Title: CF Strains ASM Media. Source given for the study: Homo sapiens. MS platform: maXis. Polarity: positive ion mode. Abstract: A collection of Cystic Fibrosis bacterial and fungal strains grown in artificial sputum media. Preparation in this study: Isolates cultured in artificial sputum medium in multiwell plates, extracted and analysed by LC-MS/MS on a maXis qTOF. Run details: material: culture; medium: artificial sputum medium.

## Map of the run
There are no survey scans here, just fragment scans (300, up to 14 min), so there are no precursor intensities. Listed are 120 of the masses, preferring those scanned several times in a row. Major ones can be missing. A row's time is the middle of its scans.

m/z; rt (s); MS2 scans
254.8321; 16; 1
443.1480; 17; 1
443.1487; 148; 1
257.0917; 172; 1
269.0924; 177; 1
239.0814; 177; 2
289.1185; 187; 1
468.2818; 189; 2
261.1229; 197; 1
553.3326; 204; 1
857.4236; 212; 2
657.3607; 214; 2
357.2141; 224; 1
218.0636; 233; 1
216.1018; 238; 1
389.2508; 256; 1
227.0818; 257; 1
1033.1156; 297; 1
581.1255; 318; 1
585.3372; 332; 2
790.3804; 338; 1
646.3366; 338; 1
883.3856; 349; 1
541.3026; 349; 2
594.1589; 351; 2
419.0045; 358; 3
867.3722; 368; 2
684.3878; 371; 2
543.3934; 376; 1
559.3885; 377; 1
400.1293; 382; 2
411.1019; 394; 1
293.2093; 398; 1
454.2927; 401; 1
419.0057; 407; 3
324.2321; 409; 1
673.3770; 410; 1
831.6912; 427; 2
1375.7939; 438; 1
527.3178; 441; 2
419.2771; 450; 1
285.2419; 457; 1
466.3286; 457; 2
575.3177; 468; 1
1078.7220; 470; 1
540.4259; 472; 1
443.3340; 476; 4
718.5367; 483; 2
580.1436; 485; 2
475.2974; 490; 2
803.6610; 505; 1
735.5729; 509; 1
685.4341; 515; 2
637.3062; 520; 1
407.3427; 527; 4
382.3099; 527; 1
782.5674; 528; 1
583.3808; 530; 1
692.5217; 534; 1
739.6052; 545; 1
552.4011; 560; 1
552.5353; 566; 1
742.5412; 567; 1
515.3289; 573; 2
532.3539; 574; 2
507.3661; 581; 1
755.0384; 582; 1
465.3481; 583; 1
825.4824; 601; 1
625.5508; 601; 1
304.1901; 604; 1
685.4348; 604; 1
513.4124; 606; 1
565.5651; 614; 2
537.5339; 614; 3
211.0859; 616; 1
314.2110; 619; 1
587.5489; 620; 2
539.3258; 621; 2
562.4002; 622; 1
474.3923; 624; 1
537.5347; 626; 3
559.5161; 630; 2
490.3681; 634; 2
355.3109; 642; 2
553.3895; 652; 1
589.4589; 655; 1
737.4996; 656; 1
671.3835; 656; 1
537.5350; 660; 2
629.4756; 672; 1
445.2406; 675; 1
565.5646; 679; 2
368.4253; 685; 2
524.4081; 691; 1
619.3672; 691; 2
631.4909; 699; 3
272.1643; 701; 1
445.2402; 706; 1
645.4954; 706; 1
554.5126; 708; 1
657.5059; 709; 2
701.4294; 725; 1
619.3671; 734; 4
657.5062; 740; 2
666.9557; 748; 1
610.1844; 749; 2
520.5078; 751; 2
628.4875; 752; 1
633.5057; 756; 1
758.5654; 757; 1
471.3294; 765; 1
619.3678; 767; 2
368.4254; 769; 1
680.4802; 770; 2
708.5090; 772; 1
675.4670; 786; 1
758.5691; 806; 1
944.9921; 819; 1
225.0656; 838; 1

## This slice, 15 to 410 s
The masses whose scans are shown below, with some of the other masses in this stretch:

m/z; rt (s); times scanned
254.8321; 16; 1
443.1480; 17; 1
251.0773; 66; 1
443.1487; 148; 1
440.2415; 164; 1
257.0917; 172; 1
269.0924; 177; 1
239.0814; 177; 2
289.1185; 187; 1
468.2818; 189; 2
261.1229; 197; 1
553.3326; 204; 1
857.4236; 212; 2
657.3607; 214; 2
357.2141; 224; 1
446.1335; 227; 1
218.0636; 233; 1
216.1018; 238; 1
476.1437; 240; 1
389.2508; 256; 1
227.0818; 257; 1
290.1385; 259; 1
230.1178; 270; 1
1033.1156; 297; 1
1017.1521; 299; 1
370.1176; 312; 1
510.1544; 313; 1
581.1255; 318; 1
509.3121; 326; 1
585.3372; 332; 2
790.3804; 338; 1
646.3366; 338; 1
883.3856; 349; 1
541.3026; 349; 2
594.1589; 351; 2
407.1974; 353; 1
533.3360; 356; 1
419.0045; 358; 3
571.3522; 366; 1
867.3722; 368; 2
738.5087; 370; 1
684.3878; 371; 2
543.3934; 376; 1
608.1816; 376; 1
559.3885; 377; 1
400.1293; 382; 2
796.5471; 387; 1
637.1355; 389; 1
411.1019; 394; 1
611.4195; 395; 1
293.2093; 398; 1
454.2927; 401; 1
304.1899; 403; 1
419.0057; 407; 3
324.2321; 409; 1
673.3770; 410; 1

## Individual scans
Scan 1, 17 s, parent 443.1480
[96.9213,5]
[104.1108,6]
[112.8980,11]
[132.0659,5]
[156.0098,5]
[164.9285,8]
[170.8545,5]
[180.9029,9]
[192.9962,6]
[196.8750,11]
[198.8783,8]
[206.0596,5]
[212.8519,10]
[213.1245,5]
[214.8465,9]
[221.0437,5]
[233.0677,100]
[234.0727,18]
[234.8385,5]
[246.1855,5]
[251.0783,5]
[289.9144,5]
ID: Likely Pyocyanin, C[n+]1c2ccccc2nc2c([O-])cccc21 (C13H10N2O, [2M+Na]+). Confidence 0.82. Likely class: Diazanaphthalenes. Another ion of the same compound would help confirm this.
Assigned peaks: 206.0596 C14H8NO+ | 221.0437 C10H6N4NaO+ | 233.0677 C13H10N2NaO+ | 251.0783 C13H12N2NaO2+

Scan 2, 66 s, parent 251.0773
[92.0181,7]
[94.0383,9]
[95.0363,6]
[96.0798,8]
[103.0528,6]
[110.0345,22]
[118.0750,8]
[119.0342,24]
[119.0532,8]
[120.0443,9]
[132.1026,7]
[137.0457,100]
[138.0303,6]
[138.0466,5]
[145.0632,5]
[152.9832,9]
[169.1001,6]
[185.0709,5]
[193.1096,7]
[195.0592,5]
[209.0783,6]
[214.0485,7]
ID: Best ion formula, uncertain: C10H11N4O4+. Confidence 0.85.
Assigned peaks: 110.0345 C4H4N3O+ | 120.0443 C7H6NO+ | 137.0457 C5H5N4O+ | 138.0303 C5H4N3O2+

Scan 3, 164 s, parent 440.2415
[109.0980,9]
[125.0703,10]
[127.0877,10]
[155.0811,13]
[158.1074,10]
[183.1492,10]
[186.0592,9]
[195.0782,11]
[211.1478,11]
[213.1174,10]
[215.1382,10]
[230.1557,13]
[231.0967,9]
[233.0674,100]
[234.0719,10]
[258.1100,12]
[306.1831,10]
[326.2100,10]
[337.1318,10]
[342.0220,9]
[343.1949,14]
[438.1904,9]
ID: Low-mass fragments fit 127.0877 C6H11N2O+. Formula: undetermined. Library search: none.

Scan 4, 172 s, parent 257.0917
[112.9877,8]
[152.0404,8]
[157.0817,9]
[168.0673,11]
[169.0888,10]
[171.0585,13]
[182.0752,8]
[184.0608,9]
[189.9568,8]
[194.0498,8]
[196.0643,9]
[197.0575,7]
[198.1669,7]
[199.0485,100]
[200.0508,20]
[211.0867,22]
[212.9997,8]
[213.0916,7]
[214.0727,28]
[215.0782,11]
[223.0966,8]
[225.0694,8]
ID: C14H13N2O3+; most likely C14H12N2O3 as [M+H]+. No structure assigned.

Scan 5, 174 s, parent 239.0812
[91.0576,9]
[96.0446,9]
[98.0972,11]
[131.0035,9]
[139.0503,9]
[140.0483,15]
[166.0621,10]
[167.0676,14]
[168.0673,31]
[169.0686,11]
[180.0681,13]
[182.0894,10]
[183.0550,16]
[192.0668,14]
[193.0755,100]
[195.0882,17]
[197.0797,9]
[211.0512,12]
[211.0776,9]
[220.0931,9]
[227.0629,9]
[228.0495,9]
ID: C14H11N2O2+; most likely C14H10N2O2 as [M+H]+. No structure assigned. Confidence 0.81.
Assigned peaks: 96.0446 C5H6NO+ | 139.0503 C6H7N2O2+ | 140.0483 C10H6N+ loss of C4H5NO2 | 183.0550 C11H7N2O+ loss of C3H4O | 193.0755 C13H9N2+ loss of CH2O2 | 211.0512 C12H7N2O2+ loss of C2H4

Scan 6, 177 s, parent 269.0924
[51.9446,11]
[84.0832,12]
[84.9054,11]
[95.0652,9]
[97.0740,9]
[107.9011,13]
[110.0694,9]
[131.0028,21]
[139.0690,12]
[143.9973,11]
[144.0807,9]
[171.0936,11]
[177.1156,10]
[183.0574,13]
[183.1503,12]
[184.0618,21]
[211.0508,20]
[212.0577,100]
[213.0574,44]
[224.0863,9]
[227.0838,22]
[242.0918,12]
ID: C15H13N2O3+; most likely C15H12N2O3 as [M+H]+. No structure assigned. Much of the strong signal is not assigned to this ion.

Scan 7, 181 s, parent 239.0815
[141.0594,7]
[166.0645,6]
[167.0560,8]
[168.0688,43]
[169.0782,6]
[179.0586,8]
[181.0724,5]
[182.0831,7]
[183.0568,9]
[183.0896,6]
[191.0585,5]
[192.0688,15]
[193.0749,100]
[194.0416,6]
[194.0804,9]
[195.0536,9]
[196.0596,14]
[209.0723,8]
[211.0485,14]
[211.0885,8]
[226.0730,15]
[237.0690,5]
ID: C14H11N2O2+; most likely C14H10N2O2 as [M+H]+. No structure assigned. Confidence 0.77.
Chance of each structure for C14H10N2O2 [M+H]+: O=C1OCCc2c1ncc1[nH]c3ccccc3c21: 0.13 | 1-Vinyl-beta-carboline-3-carboxylic acid, C=Cc1nc(C(=O)O)cc2c1[nH]c1ccccc12: 0.12 | none of these: 0.75
Assigned peaks: 166.0645 C12H8N+ loss of C2H3NO2 | 183.0568 C11H7N2O+ loss of C3H4O | 193.0749 C13H9N2+ loss of CH2O2 | 209.0723 C13H9N2O+ loss of CH2O | 211.0485 C12H7N2O2+ loss of C2H4

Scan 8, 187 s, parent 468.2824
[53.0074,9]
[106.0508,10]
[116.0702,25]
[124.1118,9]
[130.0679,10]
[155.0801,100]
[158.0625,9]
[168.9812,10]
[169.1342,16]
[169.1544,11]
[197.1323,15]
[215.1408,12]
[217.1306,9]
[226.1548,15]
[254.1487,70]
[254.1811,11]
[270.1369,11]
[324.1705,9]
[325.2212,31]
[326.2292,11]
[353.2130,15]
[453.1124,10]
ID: Low-mass fragments fit 124.1118 C8H14N+, 116.0702 C5H10NO2+. Formula: undetermined. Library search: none.

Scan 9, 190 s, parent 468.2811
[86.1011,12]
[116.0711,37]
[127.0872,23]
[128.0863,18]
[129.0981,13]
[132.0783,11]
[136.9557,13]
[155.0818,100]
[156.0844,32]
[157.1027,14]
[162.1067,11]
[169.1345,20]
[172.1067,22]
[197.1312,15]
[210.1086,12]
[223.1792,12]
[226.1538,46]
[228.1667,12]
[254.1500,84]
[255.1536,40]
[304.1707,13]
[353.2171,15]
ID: Best ion formula, uncertain: C22H38N5O6+. Confidence 0.57.
Assigned peaks: 116.0711 C5H10NO2+ | 127.0872 C6H11N2O+ | 155.0818 C7H11N2O2+ | 169.1345 C9H17N2O+ | 172.1067 C7H14N3O2+ | 197.1312 C15H17+ | 210.1086 C6H16N3O5+ | 226.1538 C11H20N3O2+ | 254.1500 C12H20N3O3+ | 353.2171 C17H29N4O4+

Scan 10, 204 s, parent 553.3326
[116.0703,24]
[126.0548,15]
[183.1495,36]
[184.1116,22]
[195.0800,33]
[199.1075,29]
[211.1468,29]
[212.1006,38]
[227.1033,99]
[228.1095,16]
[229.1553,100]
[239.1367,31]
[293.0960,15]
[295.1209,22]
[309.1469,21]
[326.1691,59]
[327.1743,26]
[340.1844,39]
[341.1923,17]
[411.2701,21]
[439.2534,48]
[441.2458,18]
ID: Low-mass fragments fit 116.0703 C5H10NO2+. Formula: undetermined. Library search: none.

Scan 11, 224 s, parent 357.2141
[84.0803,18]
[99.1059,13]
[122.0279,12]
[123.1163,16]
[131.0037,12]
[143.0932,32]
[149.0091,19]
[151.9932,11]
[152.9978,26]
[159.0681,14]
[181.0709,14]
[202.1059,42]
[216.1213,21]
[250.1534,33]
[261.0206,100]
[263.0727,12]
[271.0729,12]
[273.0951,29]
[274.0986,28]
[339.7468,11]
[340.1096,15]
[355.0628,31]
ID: Low-mass fragments fit 84.0803 C5H10N+. Often a marker: 84.0803 (lysine or pipecolate immonium); isomers are possible. Formula: undetermined. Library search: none.

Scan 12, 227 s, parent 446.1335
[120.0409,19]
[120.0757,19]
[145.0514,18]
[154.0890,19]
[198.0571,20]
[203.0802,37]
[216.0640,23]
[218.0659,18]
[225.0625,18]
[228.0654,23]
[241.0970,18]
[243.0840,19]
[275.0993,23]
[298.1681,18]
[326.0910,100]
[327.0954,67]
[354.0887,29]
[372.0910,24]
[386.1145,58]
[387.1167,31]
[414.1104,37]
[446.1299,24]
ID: Best ion formula, uncertain: C24H20N3O6+. This scan alone may not settle the call. Confidence 0.77.
Chance of each structure for C24H19N3O6 [M+H]+: COC(=O)C(=O)c1c(C(=O)OC)nc2[nH]n(-c3ccccc3)c(=O)c2c1Cc1ccccc1: 0.15 | none of these: 0.85
Assigned peaks: 203.0802 C11H11N2O2+ | 216.0640 C12H10NO3+ | 218.0659 C8H12NO6+ | 228.0654 C13H10NO3+ | 241.0970 C14H13N2O2+ | 326.0910 C20H12N3O2+ | 327.0954 C17H15N2O5+ | 354.0887 C21H12N3O3+ loss of C3H8O3 | 386.1145 C22H16N3O4+ loss of C2H4O2 | 414.1104 C23H16N3O5+ loss of CH4O | 446.1299 C24H20N3O6+ precursor

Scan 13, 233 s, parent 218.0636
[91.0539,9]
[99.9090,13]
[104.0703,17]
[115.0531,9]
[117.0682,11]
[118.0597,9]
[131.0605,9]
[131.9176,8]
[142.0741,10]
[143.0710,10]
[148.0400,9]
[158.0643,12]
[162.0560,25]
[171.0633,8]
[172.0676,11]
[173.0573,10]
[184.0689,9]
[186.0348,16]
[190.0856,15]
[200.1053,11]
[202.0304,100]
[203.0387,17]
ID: Best ion formula, uncertain: C12H12NOS+.

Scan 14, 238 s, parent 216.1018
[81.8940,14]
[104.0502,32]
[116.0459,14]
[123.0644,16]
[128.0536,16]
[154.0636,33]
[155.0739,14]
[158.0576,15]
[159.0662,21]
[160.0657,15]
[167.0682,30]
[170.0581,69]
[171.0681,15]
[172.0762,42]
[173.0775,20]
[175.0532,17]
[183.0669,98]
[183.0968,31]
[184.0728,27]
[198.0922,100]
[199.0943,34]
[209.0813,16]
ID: C13H14NO2+; most likely C13H13NO2 as [M+H]+. No structure assigned. Much of the strong signal is not assigned to this ion.

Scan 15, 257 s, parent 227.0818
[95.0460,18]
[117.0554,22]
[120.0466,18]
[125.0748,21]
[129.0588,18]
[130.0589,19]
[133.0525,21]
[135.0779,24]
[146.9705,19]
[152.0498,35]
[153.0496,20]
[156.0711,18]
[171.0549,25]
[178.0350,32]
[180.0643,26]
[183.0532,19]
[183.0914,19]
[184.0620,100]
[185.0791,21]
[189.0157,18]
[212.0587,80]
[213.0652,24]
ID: C13H11N2O2+; most likely C13H10N2O2 as [M+H]+. No structure assigned. Much of the strong signal is not assigned to this ion.

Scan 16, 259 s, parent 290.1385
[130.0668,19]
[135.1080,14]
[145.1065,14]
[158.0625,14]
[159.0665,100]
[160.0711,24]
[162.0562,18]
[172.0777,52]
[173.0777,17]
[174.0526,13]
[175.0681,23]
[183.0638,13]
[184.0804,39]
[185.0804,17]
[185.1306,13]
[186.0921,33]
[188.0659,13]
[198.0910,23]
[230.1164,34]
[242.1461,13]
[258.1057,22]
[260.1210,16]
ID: C16H20NO4+; most likely C16H19NO4 as [M+H]+. No structure assigned. Much of the strong signal is not assigned to this ion.

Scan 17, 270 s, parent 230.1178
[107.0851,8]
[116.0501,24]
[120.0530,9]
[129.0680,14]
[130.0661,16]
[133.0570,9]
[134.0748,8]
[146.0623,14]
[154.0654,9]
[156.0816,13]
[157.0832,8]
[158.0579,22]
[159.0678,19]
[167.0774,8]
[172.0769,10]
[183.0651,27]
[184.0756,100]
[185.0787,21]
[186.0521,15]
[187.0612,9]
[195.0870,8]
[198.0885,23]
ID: Neutral losses: C2H6O to 184.0756. Ranked ion formulas (unconfirmed): C14H16NO2+ 0.90. If C14H16NO2+: assigned ions: 184.0756 C12H10NO+, 172.0769 C11H10NO+, 156.0816 C11H10N+, 154.0654 C11H8N+, 130.0661 C9H8N+, 116.0501 C8H6N+, 107.0851 C8H11+. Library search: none.

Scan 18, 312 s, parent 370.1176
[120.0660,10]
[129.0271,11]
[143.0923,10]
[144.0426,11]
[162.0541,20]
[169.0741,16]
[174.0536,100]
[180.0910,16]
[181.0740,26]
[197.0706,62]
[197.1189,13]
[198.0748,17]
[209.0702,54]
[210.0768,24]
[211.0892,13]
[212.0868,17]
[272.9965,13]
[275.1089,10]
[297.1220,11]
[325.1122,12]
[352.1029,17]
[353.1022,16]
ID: Low-mass fragments fit 120.0660 C4H10NO3+. Formula: undetermined. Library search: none.

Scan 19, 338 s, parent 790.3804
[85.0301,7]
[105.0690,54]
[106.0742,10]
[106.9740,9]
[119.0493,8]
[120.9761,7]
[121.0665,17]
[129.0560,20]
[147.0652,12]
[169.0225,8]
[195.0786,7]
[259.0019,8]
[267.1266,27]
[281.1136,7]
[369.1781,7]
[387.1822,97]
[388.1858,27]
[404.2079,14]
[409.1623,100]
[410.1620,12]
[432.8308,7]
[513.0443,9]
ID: Best ion formula, uncertain: C44H56NO12+. Another ion of the same compound would help confirm this. Confidence 0.70.
Assigned peaks: 105.0690 C8H9+ | 119.0493 C8H7O+ | 129.0560 C6H9O3+ | 147.0652 C6H11O4+ | 387.1822 C22H27O6+ | 404.2079 C22H30NO6+ | 410.1620 C23H24NO6+

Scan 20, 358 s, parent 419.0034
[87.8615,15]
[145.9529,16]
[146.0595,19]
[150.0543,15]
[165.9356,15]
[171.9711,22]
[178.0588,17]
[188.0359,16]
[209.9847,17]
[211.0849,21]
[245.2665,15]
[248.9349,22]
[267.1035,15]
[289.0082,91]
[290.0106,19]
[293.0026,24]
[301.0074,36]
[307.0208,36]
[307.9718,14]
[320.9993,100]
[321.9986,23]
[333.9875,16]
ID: Formula: undetermined. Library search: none.

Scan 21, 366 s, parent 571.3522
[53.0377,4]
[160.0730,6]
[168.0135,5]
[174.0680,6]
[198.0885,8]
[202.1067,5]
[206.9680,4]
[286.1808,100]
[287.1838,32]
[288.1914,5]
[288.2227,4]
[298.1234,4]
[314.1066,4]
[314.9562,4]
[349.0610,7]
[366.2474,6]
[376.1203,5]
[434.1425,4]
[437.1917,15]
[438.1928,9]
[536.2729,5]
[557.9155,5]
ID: Best ion formula, uncertain: C36H47N2O4+. Another ion of the same compound would help confirm this. Confidence 0.61.
Assigned peaks: 53.0377 C4H5+ | 202.1067 C9H16NO4+ | 286.1808 C18H24NO2+ | 298.1234 C21H16NO+

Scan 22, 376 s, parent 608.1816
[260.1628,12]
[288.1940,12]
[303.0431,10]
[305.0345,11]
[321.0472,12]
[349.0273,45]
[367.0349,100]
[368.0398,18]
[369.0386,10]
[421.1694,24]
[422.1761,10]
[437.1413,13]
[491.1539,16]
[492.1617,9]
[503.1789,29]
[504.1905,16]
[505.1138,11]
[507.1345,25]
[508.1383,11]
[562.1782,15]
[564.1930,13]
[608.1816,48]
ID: Neutral losses: CO2 to 564.1930, CH2O2 to 562.1782. Formula: undetermined. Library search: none.

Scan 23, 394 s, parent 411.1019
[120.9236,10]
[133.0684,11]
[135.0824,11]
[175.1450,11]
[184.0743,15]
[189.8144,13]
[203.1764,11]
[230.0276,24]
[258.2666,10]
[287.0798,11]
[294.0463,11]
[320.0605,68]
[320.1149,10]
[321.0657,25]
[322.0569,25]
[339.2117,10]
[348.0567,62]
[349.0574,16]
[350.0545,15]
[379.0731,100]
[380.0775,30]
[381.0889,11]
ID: Neutral losses: CH2O to 381.0889, CH4O to 379.0731. Ranked ion formulas (unconfirmed): C19H18F3N2O3S+ 0.15. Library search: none.

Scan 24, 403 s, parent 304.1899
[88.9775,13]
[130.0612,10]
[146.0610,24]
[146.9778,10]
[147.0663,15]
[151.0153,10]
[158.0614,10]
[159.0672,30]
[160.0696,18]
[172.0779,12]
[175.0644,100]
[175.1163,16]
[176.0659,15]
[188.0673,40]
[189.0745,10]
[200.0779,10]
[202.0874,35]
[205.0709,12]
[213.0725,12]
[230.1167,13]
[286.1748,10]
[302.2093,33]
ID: Composition C18H26NO3+; not identified further.

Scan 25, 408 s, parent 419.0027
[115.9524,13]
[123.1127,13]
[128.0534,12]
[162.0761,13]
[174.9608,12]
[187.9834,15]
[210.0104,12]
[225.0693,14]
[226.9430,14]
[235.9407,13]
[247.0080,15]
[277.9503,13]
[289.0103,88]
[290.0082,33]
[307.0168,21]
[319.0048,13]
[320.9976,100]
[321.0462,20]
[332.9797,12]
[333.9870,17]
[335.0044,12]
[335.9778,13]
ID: Formula: undetermined. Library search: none.

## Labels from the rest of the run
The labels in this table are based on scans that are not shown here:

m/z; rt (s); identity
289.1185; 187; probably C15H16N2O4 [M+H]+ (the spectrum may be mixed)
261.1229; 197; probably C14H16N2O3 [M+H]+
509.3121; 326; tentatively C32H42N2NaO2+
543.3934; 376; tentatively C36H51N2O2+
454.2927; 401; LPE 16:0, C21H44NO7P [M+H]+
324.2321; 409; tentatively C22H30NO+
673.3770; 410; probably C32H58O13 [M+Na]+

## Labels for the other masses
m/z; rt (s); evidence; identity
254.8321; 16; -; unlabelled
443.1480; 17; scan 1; likely Pyocyanin, C13H10N2O [2M+Na]+
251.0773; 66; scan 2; tentatively C10H11N4O4+
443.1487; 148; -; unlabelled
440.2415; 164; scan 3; unlabelled
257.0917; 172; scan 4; probably C14H12N2O3 [M+H]+
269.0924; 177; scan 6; probably C15H12N2O3 [M+H]+ (the spectrum may be mixed)
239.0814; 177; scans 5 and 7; probably C14H10N2O2 [M+H]+
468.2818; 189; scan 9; tentatively C22H38N5O6+
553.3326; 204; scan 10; unlabelled
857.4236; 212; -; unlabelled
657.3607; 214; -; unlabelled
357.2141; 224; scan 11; unlabelled
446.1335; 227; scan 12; tentatively C24H20N3O6+
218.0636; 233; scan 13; tentatively C12H12NOS+
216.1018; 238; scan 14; probably C13H13NO2 [M+H]+ (the spectrum may be mixed)
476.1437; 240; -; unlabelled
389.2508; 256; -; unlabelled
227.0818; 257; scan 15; probably C13H10N2O2 [M+H]+ (the spectrum may be mixed)
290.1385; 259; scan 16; probably C16H19NO4 [M+H]+ (the spectrum may be mixed)
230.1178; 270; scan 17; unlabelled
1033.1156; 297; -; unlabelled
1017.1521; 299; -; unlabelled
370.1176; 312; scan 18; unlabelled
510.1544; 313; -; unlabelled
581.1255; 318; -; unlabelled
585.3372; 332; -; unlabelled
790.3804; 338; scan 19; tentatively C44H56NO12+
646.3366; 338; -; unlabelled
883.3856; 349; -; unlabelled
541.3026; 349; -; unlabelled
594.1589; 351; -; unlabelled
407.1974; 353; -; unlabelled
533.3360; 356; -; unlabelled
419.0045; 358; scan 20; unlabelled
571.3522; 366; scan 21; tentatively C36H47N2O4+
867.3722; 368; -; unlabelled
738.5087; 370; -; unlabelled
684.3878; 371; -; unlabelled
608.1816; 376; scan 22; unlabelled
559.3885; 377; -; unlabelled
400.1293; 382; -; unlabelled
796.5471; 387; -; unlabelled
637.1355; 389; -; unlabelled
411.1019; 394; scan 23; unlabelled
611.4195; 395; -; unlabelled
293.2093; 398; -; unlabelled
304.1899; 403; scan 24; probably C18H26NO3+
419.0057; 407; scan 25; unlabelled